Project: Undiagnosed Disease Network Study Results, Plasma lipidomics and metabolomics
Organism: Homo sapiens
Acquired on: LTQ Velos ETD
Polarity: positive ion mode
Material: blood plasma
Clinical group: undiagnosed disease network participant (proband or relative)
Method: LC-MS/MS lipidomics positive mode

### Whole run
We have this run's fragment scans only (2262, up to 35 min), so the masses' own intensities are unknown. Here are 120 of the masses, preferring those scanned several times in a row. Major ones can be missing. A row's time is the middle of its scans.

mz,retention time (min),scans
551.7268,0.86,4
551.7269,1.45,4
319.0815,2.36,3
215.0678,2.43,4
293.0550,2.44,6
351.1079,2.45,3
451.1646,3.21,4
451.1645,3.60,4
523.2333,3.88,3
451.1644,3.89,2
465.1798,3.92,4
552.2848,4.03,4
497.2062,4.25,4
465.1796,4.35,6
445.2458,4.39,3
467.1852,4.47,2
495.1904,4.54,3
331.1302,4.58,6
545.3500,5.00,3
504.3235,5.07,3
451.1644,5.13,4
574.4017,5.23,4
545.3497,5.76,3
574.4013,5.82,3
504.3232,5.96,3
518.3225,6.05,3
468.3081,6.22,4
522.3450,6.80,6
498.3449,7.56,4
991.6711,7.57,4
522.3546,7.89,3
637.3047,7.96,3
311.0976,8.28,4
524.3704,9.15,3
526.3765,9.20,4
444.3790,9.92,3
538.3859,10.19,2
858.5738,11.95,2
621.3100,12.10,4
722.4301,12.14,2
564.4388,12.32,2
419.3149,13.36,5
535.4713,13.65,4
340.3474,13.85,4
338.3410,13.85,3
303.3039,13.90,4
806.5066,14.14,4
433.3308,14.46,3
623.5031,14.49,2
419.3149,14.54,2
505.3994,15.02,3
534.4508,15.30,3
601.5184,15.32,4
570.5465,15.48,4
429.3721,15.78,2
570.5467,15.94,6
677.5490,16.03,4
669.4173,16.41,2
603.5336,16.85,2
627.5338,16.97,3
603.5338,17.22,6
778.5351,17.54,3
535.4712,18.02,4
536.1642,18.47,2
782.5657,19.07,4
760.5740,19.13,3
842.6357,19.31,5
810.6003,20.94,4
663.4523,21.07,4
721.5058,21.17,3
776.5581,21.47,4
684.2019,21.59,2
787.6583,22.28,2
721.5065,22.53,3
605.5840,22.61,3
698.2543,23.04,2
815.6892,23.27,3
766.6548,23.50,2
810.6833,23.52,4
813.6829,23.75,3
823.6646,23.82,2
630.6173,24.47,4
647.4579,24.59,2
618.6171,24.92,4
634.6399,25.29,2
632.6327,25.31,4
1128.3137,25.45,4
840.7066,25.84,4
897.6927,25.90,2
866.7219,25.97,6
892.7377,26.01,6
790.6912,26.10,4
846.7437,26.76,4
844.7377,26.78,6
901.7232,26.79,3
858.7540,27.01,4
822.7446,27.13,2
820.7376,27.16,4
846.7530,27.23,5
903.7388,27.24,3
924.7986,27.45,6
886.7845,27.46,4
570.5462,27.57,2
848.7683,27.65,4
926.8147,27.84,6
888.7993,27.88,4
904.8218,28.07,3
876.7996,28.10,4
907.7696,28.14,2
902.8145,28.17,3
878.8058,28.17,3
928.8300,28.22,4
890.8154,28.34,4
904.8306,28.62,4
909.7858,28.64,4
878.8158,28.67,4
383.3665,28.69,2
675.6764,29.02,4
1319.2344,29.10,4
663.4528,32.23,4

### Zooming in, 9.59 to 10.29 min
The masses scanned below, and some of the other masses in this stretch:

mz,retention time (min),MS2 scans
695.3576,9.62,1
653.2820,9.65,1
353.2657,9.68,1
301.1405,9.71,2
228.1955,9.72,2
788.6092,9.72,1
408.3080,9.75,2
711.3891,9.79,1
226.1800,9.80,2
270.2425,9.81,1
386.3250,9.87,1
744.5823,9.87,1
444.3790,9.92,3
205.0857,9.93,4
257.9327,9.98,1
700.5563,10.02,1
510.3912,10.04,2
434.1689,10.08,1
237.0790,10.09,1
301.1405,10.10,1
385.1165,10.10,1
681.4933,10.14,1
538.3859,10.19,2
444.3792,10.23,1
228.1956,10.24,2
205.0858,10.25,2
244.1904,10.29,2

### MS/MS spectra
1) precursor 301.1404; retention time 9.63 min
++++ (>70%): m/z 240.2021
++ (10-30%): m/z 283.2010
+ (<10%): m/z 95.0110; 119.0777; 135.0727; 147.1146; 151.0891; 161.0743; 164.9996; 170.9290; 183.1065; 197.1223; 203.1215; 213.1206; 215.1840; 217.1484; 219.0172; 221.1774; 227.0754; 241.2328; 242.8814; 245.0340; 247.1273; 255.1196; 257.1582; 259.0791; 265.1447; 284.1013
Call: Ion formula C16H22NaO4+; adduct and structure open. This ion alone may not settle the call.

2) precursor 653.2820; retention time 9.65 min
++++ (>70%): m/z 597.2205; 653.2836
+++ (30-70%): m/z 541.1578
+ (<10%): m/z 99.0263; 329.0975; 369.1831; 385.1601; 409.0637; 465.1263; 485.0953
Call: Neutral losses: C4H8 to 597.2205. Tentative formulas, best first: C36H40F3N2O6+ 0.49. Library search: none.

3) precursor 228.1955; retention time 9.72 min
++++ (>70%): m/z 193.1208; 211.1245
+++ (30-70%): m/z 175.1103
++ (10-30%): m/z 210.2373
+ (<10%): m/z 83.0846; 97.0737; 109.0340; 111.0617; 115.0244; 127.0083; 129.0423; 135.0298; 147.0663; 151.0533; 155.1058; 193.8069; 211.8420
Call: Tentative composition C13H26NO2+. This scan alone may not settle the call. Some main peaks are unassigned, so the spectrum may be mixed.

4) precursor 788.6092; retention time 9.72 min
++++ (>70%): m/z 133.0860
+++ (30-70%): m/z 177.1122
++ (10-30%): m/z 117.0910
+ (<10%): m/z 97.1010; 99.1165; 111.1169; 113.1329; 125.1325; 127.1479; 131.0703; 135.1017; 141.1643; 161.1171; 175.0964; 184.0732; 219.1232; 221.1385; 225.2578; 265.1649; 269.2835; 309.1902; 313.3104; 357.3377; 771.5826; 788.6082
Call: Tentatively CCCCCCCCCCCCCCCCOCCOCCOCCOCCOCCOCCOCCOCCOCCOCCOCCOCCO or a related isomer (C40H82O13, [M+NH4]+). Confidence 0.58.

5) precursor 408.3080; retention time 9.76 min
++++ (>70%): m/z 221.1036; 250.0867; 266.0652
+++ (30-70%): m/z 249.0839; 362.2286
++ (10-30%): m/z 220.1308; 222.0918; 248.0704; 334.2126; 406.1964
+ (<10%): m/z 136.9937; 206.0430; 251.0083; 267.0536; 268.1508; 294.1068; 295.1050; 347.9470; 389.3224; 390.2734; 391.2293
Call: Tentative composition C22H43NNaO4+. This ion alone may not settle the call. Some main peaks are unassigned, so the spectrum may be mixed.

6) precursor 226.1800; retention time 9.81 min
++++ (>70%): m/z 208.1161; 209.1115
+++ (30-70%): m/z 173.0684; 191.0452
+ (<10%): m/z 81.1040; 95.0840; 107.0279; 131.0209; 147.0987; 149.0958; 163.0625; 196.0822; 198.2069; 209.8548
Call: Ion formula C13H24NO2+; adduct and structure open. This scan alone may not settle the call. Some main peaks are unassigned, so the spectrum may be mixed.

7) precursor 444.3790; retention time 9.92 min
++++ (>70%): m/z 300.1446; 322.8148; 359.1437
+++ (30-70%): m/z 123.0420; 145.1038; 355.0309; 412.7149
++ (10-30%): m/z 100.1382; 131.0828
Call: Likely siloxane background ion. This scan alone may not settle the call. Confidence 0.93.

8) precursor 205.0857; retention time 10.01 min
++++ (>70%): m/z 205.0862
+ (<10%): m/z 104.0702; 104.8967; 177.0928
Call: Tentative composition C12H13O3+. This scan alone may not settle the call.

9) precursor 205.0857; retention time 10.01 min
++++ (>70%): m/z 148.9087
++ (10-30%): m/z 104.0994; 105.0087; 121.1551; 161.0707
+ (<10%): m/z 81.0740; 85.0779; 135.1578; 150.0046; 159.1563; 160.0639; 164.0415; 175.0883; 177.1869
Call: Tentative composition C12H13O3+. This scan alone may not settle the call. Some main peaks are unassigned, so the spectrum may be mixed.

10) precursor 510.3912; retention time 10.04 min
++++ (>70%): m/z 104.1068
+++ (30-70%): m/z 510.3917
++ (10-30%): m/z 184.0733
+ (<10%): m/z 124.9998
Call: Probably LPC O-18:0, C26H56NO6P, as [M+H]+. Confidence 0.76.

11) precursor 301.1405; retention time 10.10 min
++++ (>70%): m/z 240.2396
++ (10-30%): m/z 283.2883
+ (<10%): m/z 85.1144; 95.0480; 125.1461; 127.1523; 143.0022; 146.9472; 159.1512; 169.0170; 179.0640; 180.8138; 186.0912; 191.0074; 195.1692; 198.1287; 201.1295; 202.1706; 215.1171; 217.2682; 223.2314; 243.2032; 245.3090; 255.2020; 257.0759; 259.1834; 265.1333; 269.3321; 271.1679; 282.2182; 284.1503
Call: Tentative composition C16H22NaO4+. This scan alone may not settle the call.

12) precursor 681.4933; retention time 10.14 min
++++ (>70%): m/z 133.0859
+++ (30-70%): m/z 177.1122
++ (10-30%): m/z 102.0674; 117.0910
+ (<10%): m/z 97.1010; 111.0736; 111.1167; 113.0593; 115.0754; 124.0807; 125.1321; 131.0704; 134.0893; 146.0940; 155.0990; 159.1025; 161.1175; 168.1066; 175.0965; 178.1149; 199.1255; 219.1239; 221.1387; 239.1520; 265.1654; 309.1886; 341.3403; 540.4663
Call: Small ions: 133.0859 C6H13O3+, 131.0704 C6H11O3+, 117.0910 C6H13O2+. No formula scored well. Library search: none.

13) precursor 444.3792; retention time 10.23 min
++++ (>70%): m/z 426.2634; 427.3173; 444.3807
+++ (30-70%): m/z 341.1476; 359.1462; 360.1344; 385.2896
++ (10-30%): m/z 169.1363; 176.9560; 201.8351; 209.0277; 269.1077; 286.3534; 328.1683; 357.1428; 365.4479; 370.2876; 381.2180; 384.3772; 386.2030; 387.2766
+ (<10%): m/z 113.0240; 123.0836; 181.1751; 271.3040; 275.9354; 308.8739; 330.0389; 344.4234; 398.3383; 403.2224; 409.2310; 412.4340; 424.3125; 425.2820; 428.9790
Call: Likely siloxane background ion. This scan alone may not settle the call. Confidence 0.93.

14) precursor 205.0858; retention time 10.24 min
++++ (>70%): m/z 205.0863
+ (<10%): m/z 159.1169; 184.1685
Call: Tentative composition C12H13O3+. This scan alone may not settle the call.

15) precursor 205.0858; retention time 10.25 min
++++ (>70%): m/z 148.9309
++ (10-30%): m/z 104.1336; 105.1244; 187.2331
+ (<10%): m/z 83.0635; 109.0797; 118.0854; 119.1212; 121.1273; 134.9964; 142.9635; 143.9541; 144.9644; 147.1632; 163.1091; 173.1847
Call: Tentative composition C12H13O3+. This scan alone may not settle the call. Some main peaks are unassigned, so the spectrum may be mixed.

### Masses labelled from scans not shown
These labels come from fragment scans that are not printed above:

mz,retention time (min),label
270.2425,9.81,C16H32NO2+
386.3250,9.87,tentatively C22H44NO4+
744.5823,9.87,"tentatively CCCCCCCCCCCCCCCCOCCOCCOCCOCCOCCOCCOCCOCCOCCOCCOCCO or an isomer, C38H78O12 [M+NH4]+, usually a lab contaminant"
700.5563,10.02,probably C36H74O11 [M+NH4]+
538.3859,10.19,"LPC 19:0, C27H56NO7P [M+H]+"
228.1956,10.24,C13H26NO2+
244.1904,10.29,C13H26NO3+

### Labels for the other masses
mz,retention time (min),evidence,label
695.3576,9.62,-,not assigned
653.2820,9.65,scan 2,not assigned
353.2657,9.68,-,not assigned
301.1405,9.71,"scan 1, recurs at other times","probably C16H22NaO4+ (perhaps background, or a peak's tail)"
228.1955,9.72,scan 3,tentatively C13H26NO2+ (the spectrum may be mixed)
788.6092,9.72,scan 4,"tentatively CCCCCCCCCCCCCCCCOCCOCCOCCOCCOCCOCCOCCOCCOCCOCCOCCOCCO or an isomer, C40H82O13 [M+NH4]+, usually a lab contaminant"
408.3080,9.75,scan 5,tentatively C22H43NNaO4+ (the spectrum may be mixed)
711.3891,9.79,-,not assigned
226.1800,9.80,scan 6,probably C13H24NO2+ (the spectrum may be mixed)
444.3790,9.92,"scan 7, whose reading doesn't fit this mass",not assigned
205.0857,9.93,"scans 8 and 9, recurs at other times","tentatively C12H13O3+ (perhaps background, or a peak's tail)"
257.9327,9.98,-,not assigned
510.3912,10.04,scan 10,"likely LPC O-18:0, C26H56NO6P [M+H]+"
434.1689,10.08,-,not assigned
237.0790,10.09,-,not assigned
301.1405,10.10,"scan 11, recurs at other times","tentatively C16H22NaO4+ (perhaps background, or a peak's tail)"
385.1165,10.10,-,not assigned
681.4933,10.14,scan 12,not assigned
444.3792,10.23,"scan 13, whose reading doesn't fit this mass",not assigned
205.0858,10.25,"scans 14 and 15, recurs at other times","tentatively C12H13O3+ (perhaps background, or a peak's tail)"